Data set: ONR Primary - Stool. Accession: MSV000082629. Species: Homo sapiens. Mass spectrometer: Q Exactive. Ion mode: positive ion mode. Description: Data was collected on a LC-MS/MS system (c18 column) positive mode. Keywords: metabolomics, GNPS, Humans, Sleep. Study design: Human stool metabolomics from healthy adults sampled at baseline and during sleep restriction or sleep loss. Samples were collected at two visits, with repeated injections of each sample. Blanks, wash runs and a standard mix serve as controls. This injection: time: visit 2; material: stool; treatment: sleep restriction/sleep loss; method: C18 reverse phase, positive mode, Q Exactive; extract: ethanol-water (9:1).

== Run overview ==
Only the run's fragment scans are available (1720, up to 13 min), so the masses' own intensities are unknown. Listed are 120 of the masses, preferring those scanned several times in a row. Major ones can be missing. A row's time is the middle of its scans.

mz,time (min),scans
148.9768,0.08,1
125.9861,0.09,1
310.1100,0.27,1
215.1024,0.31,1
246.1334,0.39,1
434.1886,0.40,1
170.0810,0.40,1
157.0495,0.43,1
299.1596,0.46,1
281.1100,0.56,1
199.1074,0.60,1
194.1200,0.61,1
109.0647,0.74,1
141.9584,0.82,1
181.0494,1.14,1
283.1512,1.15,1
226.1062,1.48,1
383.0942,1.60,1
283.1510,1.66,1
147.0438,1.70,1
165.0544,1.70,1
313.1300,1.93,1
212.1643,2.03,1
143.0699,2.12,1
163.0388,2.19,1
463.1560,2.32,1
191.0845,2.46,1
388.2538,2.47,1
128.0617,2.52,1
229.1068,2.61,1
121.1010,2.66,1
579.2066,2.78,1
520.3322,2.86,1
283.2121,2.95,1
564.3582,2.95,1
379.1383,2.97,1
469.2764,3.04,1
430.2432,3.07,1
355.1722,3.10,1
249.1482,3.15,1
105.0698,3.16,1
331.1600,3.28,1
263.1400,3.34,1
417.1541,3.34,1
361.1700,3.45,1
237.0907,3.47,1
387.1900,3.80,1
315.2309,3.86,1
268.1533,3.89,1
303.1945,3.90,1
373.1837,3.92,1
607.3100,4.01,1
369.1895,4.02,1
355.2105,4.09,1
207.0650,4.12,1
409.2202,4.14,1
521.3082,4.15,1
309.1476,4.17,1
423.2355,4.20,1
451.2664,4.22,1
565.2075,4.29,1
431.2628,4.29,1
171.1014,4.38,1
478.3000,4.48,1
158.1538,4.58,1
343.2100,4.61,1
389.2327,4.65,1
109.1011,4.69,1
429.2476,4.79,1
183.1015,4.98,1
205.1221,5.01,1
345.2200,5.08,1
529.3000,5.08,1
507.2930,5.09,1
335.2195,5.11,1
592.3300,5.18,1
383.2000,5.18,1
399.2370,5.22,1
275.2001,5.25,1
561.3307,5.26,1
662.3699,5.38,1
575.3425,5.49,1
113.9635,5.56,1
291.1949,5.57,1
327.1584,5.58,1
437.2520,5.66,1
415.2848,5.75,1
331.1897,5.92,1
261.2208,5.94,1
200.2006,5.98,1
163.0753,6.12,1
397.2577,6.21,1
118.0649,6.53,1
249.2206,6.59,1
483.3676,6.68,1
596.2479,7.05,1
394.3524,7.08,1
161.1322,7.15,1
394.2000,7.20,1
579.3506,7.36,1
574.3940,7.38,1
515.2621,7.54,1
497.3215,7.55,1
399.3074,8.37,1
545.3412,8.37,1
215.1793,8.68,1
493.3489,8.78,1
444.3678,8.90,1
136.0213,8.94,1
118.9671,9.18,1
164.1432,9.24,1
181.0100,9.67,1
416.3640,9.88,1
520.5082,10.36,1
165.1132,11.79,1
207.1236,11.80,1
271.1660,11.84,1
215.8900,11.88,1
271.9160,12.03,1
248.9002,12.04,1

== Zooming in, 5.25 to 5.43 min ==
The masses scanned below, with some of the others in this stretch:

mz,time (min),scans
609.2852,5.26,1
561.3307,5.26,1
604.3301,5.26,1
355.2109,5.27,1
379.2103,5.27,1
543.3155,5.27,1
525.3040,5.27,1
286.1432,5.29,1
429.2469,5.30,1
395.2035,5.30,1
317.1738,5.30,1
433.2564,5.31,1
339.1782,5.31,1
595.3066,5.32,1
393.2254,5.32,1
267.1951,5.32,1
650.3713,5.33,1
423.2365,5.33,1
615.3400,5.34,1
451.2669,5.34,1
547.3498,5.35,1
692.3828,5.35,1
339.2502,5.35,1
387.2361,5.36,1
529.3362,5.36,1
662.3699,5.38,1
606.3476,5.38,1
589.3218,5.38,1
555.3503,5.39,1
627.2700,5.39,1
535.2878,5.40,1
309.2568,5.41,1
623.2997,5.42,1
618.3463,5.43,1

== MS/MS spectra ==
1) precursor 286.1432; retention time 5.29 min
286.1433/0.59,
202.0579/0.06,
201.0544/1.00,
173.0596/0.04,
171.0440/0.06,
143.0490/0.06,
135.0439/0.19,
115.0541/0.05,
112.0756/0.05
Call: Piperine, C17H19NO3, [M+H]+, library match (level 2). SMILES O=C(C=CC=Cc1ccc2c(c1)OCO2)N1CCCCC1 Stereochemistry is not determined. Compound class: Alkaloids and derivatives.
Fragment ions:
  m/z 112.0756 C6H10NO+ (piece *C(=O)N1CCCCC1)
  m/z 115.0541 C9H7+ (loss of C8H13NO3)
  m/z 135.0439 C8H7O2+ (loss of C9H13NO)
  m/z 143.0490 C10H7O+ (loss of C7H13NO2)
  m/z 171.0440 C11H7O2+ (loss of C6H13NO)
  m/z 173.0596 C11H9O2+ (piece *C=CC=Cc1ccc2c(c1)OCO2)
  m/z 201.0544 C12H9O3+ (piece *C(=O)C=CC=Cc1ccc2c(c1)OCO2)
  m/z 286.1433 C17H20NO3+ (precursor)

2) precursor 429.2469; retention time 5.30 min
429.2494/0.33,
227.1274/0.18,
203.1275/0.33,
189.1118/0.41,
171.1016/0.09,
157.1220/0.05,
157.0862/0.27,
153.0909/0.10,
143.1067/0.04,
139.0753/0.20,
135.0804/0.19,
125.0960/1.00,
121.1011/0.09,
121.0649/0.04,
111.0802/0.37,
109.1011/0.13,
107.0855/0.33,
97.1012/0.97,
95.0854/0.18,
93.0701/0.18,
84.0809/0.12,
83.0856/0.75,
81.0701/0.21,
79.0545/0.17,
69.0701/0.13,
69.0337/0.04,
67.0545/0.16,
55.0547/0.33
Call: Low-mass fragments fit 171.1016 C9H15O3+, 157.0862 C8H13O3+, 135.0804 C9H11O+, 125.0960 C8H13O+, 121.1011 C9H13+, 111.0802 C7H11O+, 109.1011 C8H13+, 107.0855 C8H11+, 97.1012 C7H13+, 95.0854 C7H11+, 93.0701 C7H9+, 84.0809 C5H10N+, 83.0856 C6H11+, 81.0701 C6H9+, 79.0545 C6H7+, 69.0701 C5H9+, 67.0545 C5H7+, 55.0547 C4H7+.

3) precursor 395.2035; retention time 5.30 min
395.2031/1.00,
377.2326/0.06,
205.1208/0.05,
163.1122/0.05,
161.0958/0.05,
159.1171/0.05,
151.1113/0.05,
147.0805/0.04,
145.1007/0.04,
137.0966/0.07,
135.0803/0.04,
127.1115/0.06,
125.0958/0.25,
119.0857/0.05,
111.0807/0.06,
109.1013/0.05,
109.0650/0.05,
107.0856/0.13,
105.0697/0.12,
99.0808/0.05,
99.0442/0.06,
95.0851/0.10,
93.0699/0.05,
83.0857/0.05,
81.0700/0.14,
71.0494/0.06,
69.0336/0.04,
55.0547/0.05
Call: Ion formula probably C19H32NaO7+. Another ion of the same compound would help confirm this. Confidence 0.73.
Fragment ions:
  m/z 55.0547 C4H7+
  m/z 69.0336 C4H5O+
  m/z 71.0494 C4H7O+
  m/z 81.0700 C6H9+
  m/z 83.0857 C6H11+
  m/z 93.0699 C7H9+
  m/z 95.0851 C7H11+
  m/z 99.0442 C5H7O2+
  m/z 99.0808 C6H11O+
  m/z 105.0697 C8H9+
  m/z 107.0856 C8H11+
  m/z 109.0650 C7H9O+
  m/z 109.1013 C8H13+
  m/z 111.0807 C7H11O+
  m/z 119.0857 C9H11+
  m/z 125.0958 C8H13O+
  m/z 127.1115 C8H15O+
  m/z 135.0803 C9H11O+
  m/z 137.0966 C9H13O+
  m/z 145.1007 C11H13+
  m/z 147.0805 C10H11O+
  m/z 151.1113 C10H15O+
  m/z 159.1171 C12H15+
  m/z 161.0958 C11H13O+
  m/z 163.1122 C11H15O+
  m/z 205.1208 C11H18NaO2+ (loss of C8H14O5)
  m/z 395.2031 C19H32NaO7+ (precursor)

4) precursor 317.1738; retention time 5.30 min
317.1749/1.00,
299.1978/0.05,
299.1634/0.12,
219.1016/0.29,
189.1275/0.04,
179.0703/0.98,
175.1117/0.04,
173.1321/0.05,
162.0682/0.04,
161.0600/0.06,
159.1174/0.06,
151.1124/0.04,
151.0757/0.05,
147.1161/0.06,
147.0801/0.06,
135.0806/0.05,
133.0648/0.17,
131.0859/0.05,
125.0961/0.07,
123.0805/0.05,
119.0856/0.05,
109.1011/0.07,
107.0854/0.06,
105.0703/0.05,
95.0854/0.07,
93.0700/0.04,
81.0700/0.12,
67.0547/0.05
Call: Composition C19H25O4+; not identified further. Confidence 0.99.
Fragment ions:
  m/z 67.0547 C5H7+
  m/z 81.0700 C6H9+
  m/z 93.0700 C7H9+
  m/z 95.0854 C7H11+
  m/z 105.0703 C8H9+
  m/z 107.0854 C8H11+
  m/z 109.1011 C8H13+
  m/z 119.0856 C9H11+ (loss of C10H14O4)
  m/z 123.0805 C8H11O+ (loss of C11H14O3)
  m/z 125.0961 C8H13O+ (loss of C11H12O3)
  m/z 131.0859 C10H11+ (loss of C9H14O4)
  m/z 133.0648 C9H9O+ (loss of C10H16O3)
  m/z 135.0806 C9H11O+ (loss of C10H14O3)
  m/z 147.0801 C10H11O+ (loss of C9H14O3)
  m/z 147.1161 C11H15+ (loss of C8H10O4)
  m/z 151.0757 C9H11O2+ (loss of C10H14O2)
  m/z 151.1124 C10H15O+ (loss of C9H10O3)
  m/z 159.1174 C12H15+ (loss of C7H10O4)
  m/z 161.0600 C10H9O2+ (loss of C9H16O2)
  m/z 173.1321 C13H17+ (loss of C6H8O4)
  m/z 175.1117 C12H15O+ (loss of C7H10O3)
  m/z 179.0703 C10H11O3+ (loss of C9H14O)
  m/z 189.1275 C13H17O+ (loss of C6H8O3)
  m/z 219.1016 C13H15O3+ (loss of C6H10O)
  m/z 299.1634 C19H23O3+ (loss of H2O)
  m/z 317.1749 C19H25O4+ (precursor)

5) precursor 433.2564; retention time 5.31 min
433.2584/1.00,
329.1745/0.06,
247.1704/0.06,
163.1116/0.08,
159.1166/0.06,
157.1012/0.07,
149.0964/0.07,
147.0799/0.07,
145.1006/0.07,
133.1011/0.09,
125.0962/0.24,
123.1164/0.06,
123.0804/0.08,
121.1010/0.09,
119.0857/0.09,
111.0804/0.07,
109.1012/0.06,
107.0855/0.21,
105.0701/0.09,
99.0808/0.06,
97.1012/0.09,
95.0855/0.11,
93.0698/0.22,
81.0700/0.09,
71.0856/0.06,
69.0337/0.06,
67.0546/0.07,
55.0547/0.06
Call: Ion formula probably C23H38NaO6+. Another ion of the same compound would help confirm this. Confidence 0.56.
Fragment ions:
  m/z 55.0547 C4H7+
  m/z 67.0546 C5H7+
  m/z 69.0337 C4H5O+
  m/z 71.0856 C5H11+
  m/z 81.0700 C6H9+
  m/z 93.0698 C7H9+
  m/z 95.0855 C7H11+
  m/z 97.1012 C7H13+
  m/z 99.0808 C6H11O+
  m/z 105.0701 C8H9+
  m/z 107.0855 C8H11+
  m/z 109.1012 C8H13+
  m/z 111.0804 C7H11O+
  m/z 119.0857 C9H11+
  m/z 121.1010 C9H13+
  m/z 123.0804 C8H11O+
  m/z 123.1164 C9H15+
  m/z 125.0962 C8H13O+
  m/z 133.1011 C10H13+
  m/z 145.1006 C11H13+
  m/z 147.0799 C10H11O+
  m/z 149.0964 C10H13O+
  m/z 157.1012 C12H13+
  m/z 159.1166 C12H15+
  m/z 163.1116 C11H15O+
  m/z 433.2584 C23H38NaO6+ (precursor)

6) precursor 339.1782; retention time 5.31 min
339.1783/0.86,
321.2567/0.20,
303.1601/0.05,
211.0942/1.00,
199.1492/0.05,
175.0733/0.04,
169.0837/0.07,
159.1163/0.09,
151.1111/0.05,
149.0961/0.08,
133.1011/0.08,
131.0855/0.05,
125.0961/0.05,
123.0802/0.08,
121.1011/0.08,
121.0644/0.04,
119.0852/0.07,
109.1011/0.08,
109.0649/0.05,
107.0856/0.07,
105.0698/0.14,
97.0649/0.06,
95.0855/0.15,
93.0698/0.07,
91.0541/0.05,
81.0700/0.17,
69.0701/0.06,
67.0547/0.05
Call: Ion formula probably C18H27O6+. Another ion of the same compound would help confirm this.

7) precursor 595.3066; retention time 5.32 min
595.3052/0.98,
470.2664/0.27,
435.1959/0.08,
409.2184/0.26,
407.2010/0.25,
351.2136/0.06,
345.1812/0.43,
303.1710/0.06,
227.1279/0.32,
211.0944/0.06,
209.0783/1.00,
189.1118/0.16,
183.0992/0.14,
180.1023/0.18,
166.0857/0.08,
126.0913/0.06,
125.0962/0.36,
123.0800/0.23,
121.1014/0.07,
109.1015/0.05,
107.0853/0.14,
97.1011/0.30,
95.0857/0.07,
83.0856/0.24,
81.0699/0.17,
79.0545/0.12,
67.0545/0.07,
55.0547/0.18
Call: Low-mass fragments fit 126.0913 C7H12NO+, 125.0962 C8H13O+, 121.1014 C9H13+, 109.1015 C8H13+, 107.0853 C8H11+, 97.1011 C7H13+, 95.0857 C7H11+, 83.0856 C6H11+, 81.0699 C6H9+, 79.0545 C6H7+, 67.0545 C5H7+, 55.0547 C4H7+.

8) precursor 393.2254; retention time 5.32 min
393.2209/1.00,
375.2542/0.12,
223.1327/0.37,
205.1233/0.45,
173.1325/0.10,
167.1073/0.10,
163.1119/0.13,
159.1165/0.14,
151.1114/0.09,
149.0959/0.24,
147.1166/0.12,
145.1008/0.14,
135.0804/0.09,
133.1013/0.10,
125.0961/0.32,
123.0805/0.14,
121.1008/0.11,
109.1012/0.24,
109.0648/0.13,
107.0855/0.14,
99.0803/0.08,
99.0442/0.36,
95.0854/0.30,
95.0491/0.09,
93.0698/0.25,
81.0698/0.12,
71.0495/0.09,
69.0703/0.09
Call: Low-mass fragments fit 173.1325 C13H17+, 167.1073 C10H15O2+, 163.1119 C11H15O+, 159.1165 C12H15+, 151.1114 C10H15O+, 149.0959 C10H13O+, 147.1166 C11H15+, 145.1008 C11H13+, 135.0804 C9H11O+, 133.1013 C10H13+, 125.0961 C8H13O+, 123.0805 C8H11O+, 121.1008 C9H13+, 109.1012 C8H13+, 109.0648 C7H9O+, 107.0855 C8H11+, 99.0803 C6H11O+, 99.0442 C5H7O2+, 95.0854 C7H11+, 95.0491 C6H7O+, 93.0698 C7H9+, 81.0698 C6H9+, 71.0495 C4H7O+, 69.0703 C5H9+.

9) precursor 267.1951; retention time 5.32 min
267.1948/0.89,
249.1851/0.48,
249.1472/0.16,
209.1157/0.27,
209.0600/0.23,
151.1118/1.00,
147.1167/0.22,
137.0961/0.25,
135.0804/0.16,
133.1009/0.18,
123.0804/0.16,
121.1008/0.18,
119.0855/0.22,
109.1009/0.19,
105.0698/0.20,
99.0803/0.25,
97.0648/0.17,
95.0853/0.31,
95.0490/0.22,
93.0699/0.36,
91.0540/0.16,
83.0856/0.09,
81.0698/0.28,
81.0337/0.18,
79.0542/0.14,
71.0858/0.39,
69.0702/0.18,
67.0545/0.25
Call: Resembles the [M+H-H2O]+ spectrum of FA 18:3;O2 (m/z 293.2111); the precursor differs by -C2H2. 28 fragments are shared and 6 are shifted. Ion formula C16H27O3+. Treat the relationship as a lead only.
Fragment ions:
  m/z 67.0545 C5H7+
  m/z 69.0702 C5H9+ (loss of C11H18O3)
  m/z 71.0858 C5H11+ (loss of C11H16O3)
  m/z 79.0542 C6H7+ (loss of C10H20O3)
  m/z 81.0337 C5H5O+ (loss of C11H22O2)
  m/z 81.0698 C6H9+ (loss of C10H18O3)
  m/z 83.0856 C6H11+ (loss of C10H16O3)
  m/z 91.0540 C7H7+ (loss of C9H20O3)
  m/z 93.0699 C7H9+ (loss of C9H18O3)
  m/z 95.0490 C6H7O+ (loss of C10H20O2)
  m/z 95.0853 C7H11+ (loss of C9H16O3)
  m/z 97.0648 C6H9O+ (loss of C10H18O2)
  m/z 99.0803 C6H11O+ (loss of C10H16O2)
  m/z 105.0698 C8H9+ (loss of C8H18O3)
  m/z 109.1009 C8H13+ (loss of C8H14O3)
  m/z 119.0855 C9H11+ (loss of C7H16O3)
  m/z 121.1008 C9H13+ (loss of C7H14O3)
  m/z 123.0804 C8H11O+ (loss of C8H16O2)
  m/z 133.1009 C10H13+ (loss of C6H14O3)
  m/z 135.0804 C9H11O+ (loss of C7H16O2)
  m/z 137.0961 C9H13O+ (loss of C7H14O2)
  m/z 147.1167 C11H15+ (loss of C5H12O3)
  m/z 151.1118 C10H15O+ (loss of C6H12O2)
  m/z 249.1851 C16H25O2+ (loss of H2O)
  m/z 267.1948 C16H27O3+ (precursor)

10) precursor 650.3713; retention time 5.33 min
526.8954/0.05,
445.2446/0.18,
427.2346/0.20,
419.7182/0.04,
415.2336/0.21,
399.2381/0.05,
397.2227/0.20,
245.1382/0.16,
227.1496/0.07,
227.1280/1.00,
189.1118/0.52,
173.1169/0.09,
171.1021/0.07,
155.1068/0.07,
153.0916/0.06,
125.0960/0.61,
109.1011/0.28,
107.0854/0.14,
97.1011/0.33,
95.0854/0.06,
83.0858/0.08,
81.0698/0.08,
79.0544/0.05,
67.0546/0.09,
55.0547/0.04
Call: Ion formula probably C31H56NO13+.
Fragment ions:
  m/z 55.0547 C4H7+
  m/z 67.0546 C5H7+
  m/z 79.0544 C6H7+
  m/z 81.0698 C6H9+
  m/z 83.0858 C6H11+
  m/z 95.0854 C7H11+
  m/z 97.1011 C7H13+
  m/z 107.0854 C8H11+
  m/z 109.1011 C8H13+
  m/z 125.0960 C8H13O+
  m/z 153.0916 C9H13O2+
  m/z 155.1068 C9H15O2+
  m/z 171.1021 C9H15O3+
  m/z 173.1169 C9H17O3+
  m/z 189.1118 C9H17O4+
  m/z 227.1280 C12H19O4+
  m/z 245.1382 C12H21O5+
  m/z 397.2227 C21H33O7+
  m/z 399.2381 C21H35O7+
  m/z 415.2336 C21H35O8+
  m/z 445.2446 C22H37O9+

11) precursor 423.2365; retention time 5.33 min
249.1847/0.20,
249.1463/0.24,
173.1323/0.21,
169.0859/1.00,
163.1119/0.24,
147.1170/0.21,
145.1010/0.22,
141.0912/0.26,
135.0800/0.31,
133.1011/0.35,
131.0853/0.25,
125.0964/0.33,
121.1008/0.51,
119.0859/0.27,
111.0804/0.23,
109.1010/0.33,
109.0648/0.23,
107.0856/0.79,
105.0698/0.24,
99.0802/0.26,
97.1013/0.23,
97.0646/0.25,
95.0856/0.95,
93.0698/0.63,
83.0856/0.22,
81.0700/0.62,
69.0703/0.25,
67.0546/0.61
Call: Candidate ion formulas, none certain: C23H35O7+ 0.79. Top candidate: [M+H]+ of C23H34O7. Under C23H35O7+: fragments: 249.1847 C16H25O2+, 173.1323 C13H17+, 169.0859 C9H13O3+, 163.1119 C11H15O+, 147.1170 C11H15+, 145.1010 C11H13+, 141.0912 C8H13O2+, 135.0800 C9H11O+, 133.1011 C10H13+, 131.0853 C10H11+, 125.0964 C8H13O+, 121.1008 C9H13+, 119.0859 C9H11+, 111.0804 C7H11O+, 109.1010 C8H13+, 109.0648 C7H9O+, 107.0856 C8H11+, 105.0698 C8H9+, 99.0802 C6H11O+, 97.1013 C7H13+, 97.0646 C6H9O+, 95.0856 C7H11+, 93.0698 C7H9+, 83.0856 C6H11+, 81.0700 C6H9+, 69.0703 C5H9+, 67.0546 C5H7+.

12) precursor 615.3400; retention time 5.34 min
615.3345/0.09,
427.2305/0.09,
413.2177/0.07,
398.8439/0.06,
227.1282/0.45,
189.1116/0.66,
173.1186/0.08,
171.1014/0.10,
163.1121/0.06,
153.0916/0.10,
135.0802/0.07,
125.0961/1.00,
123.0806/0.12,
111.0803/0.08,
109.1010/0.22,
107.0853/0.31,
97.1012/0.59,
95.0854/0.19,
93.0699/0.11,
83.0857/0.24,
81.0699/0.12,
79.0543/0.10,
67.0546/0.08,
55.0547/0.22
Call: Low-mass fragments fit 171.1014 C9H15O3+, 163.1121 C11H15O+, 153.0916 C9H13O2+, 135.0802 C9H11O+, 125.0961 C8H13O+, 123.0806 C8H11O+, 111.0803 C7H11O+, 109.1010 C8H13+, 107.0853 C8H11+, 97.1012 C7H13+, 95.0854 C7H11+, 93.0699 C7H9+, 83.0857 C6H11+, 81.0699 C6H9+, 79.0543 C6H7+, 67.0546 C5H7+, 55.0547 C4H7+.

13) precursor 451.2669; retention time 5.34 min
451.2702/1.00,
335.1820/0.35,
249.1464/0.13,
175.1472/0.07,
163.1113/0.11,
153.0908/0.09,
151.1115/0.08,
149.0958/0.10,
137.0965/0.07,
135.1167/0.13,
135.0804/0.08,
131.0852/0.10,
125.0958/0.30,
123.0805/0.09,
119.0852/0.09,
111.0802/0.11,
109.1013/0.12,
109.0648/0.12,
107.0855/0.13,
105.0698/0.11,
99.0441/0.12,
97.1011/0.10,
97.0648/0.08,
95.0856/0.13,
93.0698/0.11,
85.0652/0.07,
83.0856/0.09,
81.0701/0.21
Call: Candidate ion formulas, none certain: C23H40NaO7+ 0.10. Low-mass fragments fit 163.1113 C11H15O+, 151.1115 C10H15O+, 149.0958 C10H13O+, 137.0965 C9H13O+, 135.1167 C10H15+, 135.0804 C9H11O+, 131.0852 C10H11+, 125.0958 C8H13O+, 123.0805 C8H11O+, 119.0852 C9H11+, 111.0802 C7H11O+, 109.1013 C8H13+, 109.0648 C7H9O+, 107.0855 C8H11+, 105.0698 C8H9+, 99.0441 C5H7O2+, 97.1011 C7H13+, 97.0648 C6H9O+, 95.0856 C7H11+, 93.0698 C7H9+, 85.0652 C5H9O+, 83.0856 C6H11+, 81.0701 C6H9+.

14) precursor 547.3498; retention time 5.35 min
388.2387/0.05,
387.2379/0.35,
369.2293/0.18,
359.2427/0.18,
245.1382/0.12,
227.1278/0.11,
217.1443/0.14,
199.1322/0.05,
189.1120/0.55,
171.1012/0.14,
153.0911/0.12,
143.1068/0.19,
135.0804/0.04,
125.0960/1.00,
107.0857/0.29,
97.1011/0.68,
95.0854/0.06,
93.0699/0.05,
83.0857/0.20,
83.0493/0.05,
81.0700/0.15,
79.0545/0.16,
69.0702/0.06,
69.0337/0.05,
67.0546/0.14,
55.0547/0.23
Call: Candidate ion formulas, none certain: C27H52N2O7P+ 0.49; C29H47N4O6+ 0.09. Low-mass fragments fit 171.1012 C9H15O3+, 153.0911 C9H13O2+, 143.1068 C8H15O2+, 125.0960 C8H13O+, 107.0857 C8H11+, 97.1011 C7H13+, 95.0854 C7H11+, 93.0699 C7H9+, 83.0857 C6H11+, 83.0493 C5H7O+, 81.0700 C6H9+, 79.0545 C6H7+, 69.0702 C5H9+, 67.0546 C5H7+, 55.0547 C4H7+.

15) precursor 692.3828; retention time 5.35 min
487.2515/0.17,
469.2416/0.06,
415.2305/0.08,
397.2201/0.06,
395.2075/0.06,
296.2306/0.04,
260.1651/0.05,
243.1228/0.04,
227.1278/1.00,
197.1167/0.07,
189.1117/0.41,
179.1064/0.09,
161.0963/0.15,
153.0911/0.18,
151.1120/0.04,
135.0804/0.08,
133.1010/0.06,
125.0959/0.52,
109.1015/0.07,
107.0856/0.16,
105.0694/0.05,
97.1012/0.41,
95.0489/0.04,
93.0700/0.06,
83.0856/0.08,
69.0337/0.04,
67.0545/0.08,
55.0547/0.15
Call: Low-mass fragments fit 153.0911 C9H13O2+, 135.0804 C9H11O+, 133.1010 C10H13+, 125.0959 C8H13O+, 109.1015 C8H13+, 107.0856 C8H11+, 97.1012 C7H13+, 93.0700 C7H9+, 83.0856 C6H11+, 67.0545 C5H7+, 55.0547 C4H7+.

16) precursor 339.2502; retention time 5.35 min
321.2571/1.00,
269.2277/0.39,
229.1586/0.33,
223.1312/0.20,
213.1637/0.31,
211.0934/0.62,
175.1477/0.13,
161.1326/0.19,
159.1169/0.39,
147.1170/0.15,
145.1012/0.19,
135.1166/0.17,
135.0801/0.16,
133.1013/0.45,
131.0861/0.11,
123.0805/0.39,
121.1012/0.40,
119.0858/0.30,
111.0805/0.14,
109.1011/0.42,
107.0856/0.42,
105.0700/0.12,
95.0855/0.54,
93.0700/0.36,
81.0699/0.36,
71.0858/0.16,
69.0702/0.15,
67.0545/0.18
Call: Low-mass fragments fit 135.1166 C10H15+, 135.0801 C9H11O+, 133.1013 C10H13+, 123.0805 C8H11O+, 121.1012 C9H13+, 119.0858 C9H11+, 111.0805 C7H11O+, 109.1011 C8H13+, 107.0856 C8H11+, 105.0700 C8H9+, 95.0855 C7H11+, 93.0700 C7H9+, 81.0699 C6H9+, 71.0858 C5H11+, 69.0702 C5H9+, 67.0545 C5H7+.

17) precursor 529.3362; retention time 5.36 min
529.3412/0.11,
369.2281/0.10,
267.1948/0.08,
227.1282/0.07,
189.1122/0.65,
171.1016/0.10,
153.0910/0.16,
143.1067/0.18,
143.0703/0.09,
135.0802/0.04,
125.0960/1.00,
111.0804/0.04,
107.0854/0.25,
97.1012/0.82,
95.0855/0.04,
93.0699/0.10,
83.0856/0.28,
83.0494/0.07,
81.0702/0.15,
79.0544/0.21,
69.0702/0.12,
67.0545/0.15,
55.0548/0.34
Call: Ion formula probably C28H49O9+. Another ion of the same compound would help confirm this. Confidence 0.73.
Fragment ions:
  m/z 55.0548 C4H7+
  m/z 67.0545 C5H7+
  m/z 69.0702 C5H9+
  m/z 79.0544 C6H7+
  m/z 81.0702 C6H9+
  m/z 83.0494 C5H7O+
  m/z 83.0856 C6H11+
  m/z 93.0699 C7H9+
  m/z 95.0855 C7H11+
  m/z 97.1012 C7H13+
  m/z 107.0854 C8H11+
  m/z 111.0804 C7H11O+
  m/z 125.0960 C8H13O+
  m/z 135.0802 C9H11O+
  m/z 143.0703 C7H11O3+
  m/z 143.1067 C8H15O2+
  m/z 153.0910 C9H13O2+
  m/z 171.1016 C9H15O3+
  m/z 189.1122 C9H17O4+
  m/z 227.1282 C12H19O4+
  m/z 267.1948 C16H27O3+
  m/z 369.2281 C20H33O6+ (loss of C8H16O3)
  m/z 529.3412 C28H49O9+ (precursor)

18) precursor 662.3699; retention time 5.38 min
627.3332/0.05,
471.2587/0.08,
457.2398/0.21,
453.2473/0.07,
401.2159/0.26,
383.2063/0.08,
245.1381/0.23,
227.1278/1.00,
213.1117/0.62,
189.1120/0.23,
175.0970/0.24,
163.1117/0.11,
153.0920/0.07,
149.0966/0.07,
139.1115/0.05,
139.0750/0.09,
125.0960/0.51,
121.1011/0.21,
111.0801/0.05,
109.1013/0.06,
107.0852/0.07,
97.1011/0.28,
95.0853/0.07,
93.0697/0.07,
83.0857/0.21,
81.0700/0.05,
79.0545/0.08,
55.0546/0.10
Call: Ion formula probably C32H56NO13+. Confidence 0.78.
Fragment ions:
  m/z 55.0546 C4H7+
  m/z 79.0545 C6H7+
  m/z 81.0700 C6H9+
  m/z 83.0857 C6H11+
  m/z 93.0697 C7H9+
  m/z 95.0853 C7H11+
  m/z 97.1011 C7H13+
  m/z 107.0852 C8H11+
  m/z 109.1013 C8H13+
  m/z 111.0801 C7H11O+
  m/z 121.1011 C9H13+
  m/z 125.0960 C8H13O+
  m/z 139.0750 C8H11O2+
  m/z 139.1115 C9H15O+
  m/z 149.0966 C10H13O+
  m/z 163.1117 C11H15O+
  m/z 175.0970 C8H15O4+
  m/z 189.1120 C9H17O4+
  m/z 213.1117 C11H17O4+
  m/z 227.1278 C12H19O4+
  m/z 245.1381 C12H21O5+
  m/z 383.2063 C20H31O7+
  m/z 401.2159 C20H33O8+
  m/z 453.2473 C24H37O8+
  m/z 471.2587 C24H39O9+ (loss of C8H17NO4)

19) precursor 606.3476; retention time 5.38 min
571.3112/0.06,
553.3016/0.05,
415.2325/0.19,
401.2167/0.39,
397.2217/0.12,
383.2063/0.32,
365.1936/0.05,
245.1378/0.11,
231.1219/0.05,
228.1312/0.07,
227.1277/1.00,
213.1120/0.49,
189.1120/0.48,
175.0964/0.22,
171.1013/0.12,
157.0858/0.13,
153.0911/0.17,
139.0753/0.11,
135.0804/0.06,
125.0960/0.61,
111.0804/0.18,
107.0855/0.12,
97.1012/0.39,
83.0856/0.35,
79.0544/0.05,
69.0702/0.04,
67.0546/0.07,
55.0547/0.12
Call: Ion formula probably C29H52NO12+.
Fragment ions:
  m/z 55.0547 C4H7+
  m/z 67.0546 C5H7+
  m/z 69.0702 C5H9+
  m/z 79.0544 C6H7+
  m/z 83.0856 C6H11+
  m/z 97.1012 C7H13+
  m/z 107.0855 C8H11+
  m/z 111.0804 C7H11O+
  m/z 125.0960 C8H13O+
  m/z 135.0804 C9H11O+
  m/z 139.0753 C8H11O2+
  m/z 153.0911 C9H13O2+
  m/z 157.0858 C8H13O3+
  m/z 171.1013 C9H15O3+
  m/z 175.0964 C8H15O4+
  m/z 189.1120 C9H17O4+
  m/z 213.1120 C11H17O4+
  m/z 227.1277 C12H19O4+
  m/z 231.1219 C11H19O5+
  m/z 245.1378 C12H21O5+
  m/z 383.2063 C20H31O7+
  m/z 397.2217 C21H33O7+
  m/z 401.2167 C20H33O8+
  m/z 415.2325 C21H35O8+ (loss of C8H17NO4)
  m/z 553.3016 C29H45O10+ (loss of 2 H2O + NH3)
  m/z 571.3112 C29H47O11+ (loss of H2O + NH3)

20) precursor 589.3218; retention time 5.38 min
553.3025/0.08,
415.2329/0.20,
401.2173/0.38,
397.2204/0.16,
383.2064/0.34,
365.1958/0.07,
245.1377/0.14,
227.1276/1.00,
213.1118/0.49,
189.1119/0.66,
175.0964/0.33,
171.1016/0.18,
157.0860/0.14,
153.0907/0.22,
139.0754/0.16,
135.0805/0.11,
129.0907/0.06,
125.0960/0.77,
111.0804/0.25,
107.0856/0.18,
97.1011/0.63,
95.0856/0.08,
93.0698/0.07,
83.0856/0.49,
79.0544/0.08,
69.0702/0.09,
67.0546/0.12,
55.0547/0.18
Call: Ion formula probably C29H49O12+.
Fragment ions:
  m/z 55.0547 C4H7+
  m/z 67.0546 C5H7+
  m/z 69.0702 C5H9+
  m/z 79.0544 C6H7+
  m/z 83.0856 C6H11+
  m/z 93.0698 C7H9+
  m/z 95.0856 C7H11+
  m/z 97.1011 C7H13+
  m/z 107.0856 C8H11+
  m/z 111.0804 C7H11O+
  m/z 125.0960 C8H13O+
  m/z 129.0907 C7H13O2+
  m/z 135.0805 C9H11O+
  m/z 139.0754 C8H11O2+
  m/z 153.0907 C9H13O2+
  m/z 157.0860 C8H13O3+
  m/z 171.1016 C9H15O3+
  m/z 175.0964 C8H15O4+
  m/z 189.1119 C9H17O4+
  m/z 213.1118 C11H17O4+
  m/z 227.1276 C12H19O4+
  m/z 245.1377 C12H21O5+
  m/z 365.1958 C20H29O6+
  m/z 383.2064 C20H31O7+
  m/z 397.2204 C21H33O7+ (loss of C8H16O5)
  m/z 401.2173 C20H33O8+ (loss of C9H16O4)
  m/z 415.2329 C21H35O8+ (loss of C8H14O4)
  m/z 553.3025 C29H45O10+ (loss of 2 H2O)

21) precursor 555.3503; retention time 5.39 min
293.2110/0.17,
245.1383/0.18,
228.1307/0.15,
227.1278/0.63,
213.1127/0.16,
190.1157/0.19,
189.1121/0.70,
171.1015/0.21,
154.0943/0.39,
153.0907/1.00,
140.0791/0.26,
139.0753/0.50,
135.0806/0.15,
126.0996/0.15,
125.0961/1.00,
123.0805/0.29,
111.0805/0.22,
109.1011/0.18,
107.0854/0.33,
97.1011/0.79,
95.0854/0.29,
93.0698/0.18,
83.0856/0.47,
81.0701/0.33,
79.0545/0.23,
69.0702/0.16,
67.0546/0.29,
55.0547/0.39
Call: Ion formula probably C30H51O9+. Confidence 0.78.
Fragment ions:
  m/z 55.0547 C4H7+
  m/z 67.0546 C5H7+
  m/z 69.0702 C5H9+
  m/z 79.0545 C6H7+
  m/z 81.0701 C6H9+
  m/z 83.0856 C6H11+
  m/z 93.0698 C7H9+
  m/z 95.0854 C7H11+
  m/z 97.1011 C7H13+
  m/z 107.0854 C8H11+
  m/z 109.1011 C8H13+
  m/z 111.0805 C7H11O+
  m/z 123.0805 C8H11O+
  m/z 125.0961 C8H13O+
  m/z 135.0806 C9H11O+
  m/z 139.0753 C8H11O2+
  m/z 153.0907 C9H13O2+
  m/z 171.1015 C9H15O3+
  m/z 189.1121 C9H17O4+
  m/z 213.1127 C11H17O4+
  m/z 227.1278 C12H19O4+
  m/z 245.1383 C12H21O5+
  m/z 293.2110 C18H29O3+

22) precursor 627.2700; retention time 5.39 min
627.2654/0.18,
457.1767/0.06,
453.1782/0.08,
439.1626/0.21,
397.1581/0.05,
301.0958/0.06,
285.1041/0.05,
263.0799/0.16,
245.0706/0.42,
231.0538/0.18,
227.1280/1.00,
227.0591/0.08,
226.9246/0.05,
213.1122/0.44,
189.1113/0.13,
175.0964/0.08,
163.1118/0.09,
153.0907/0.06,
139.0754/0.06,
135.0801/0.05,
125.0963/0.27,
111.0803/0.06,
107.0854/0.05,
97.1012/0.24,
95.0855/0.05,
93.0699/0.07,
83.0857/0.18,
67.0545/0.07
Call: Low-mass fragments fit 163.1118 C11H15O+, 139.0754 C8H11O2+, 125.0963 C8H13O+, 111.0803 C7H11O+, 97.1012 C7H13+, 93.0699 C7H9+, 83.0857 C6H11+, 67.0545 C5H7+.

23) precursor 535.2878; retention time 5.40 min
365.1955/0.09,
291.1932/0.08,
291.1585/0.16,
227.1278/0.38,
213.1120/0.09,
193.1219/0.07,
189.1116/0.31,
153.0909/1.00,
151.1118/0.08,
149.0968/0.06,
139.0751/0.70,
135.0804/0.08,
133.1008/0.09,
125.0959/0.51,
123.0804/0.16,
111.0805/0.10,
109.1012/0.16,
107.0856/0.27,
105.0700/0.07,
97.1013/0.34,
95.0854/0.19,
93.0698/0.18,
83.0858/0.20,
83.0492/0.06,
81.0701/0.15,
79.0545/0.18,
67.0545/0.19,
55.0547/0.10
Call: Candidate ion formulas, none certain: C29H43O9+ 0.33. Low-mass fragments fit 151.1118 C10H15O+, 135.0804 C9H11O+, 133.1008 C10H13+, 125.0959 C8H13O+, 123.0804 C8H11O+, 111.0805 C7H11O+, 109.1012 C8H13+, 107.0856 C8H11+, 105.0700 C8H9+, 97.1013 C7H13+, 95.0854 C7H11+, 93.0698 C7H9+, 83.0858 C6H11+, 83.0492 C5H7O+, 81.0701 C6H9+, 79.0545 C6H7+, 67.0545 C5H7+, 55.0547 C4H7+.

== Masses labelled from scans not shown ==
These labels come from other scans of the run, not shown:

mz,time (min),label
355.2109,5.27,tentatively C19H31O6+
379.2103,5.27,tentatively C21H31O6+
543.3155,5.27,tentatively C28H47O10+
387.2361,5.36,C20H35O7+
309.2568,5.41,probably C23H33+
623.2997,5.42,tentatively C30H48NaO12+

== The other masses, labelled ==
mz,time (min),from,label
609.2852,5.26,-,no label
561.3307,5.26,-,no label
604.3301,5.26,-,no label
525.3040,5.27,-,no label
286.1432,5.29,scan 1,"putatively Piperine, C17H19NO3 [M+H]+"
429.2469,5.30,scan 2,no label
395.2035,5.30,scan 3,tentatively C19H32NaO7+
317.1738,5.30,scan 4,C19H25O4+
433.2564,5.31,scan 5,tentatively C23H38NaO6+
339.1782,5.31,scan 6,tentatively C18H27O6+
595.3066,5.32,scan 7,no label
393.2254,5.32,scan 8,no label
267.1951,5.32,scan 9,C16H27O3+
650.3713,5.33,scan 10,tentatively C31H56NO13+
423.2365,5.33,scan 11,no label
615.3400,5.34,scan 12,no label
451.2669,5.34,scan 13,no label
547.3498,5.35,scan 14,no label
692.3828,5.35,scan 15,no label
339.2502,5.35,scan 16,no label
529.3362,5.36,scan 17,tentatively C28H49O9+
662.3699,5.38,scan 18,tentatively C32H56NO13+
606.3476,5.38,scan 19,tentatively C29H52NO12+
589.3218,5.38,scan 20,tentatively C29H49O12+
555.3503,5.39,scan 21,tentatively C30H51O9+
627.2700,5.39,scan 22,no label
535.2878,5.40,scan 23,no label
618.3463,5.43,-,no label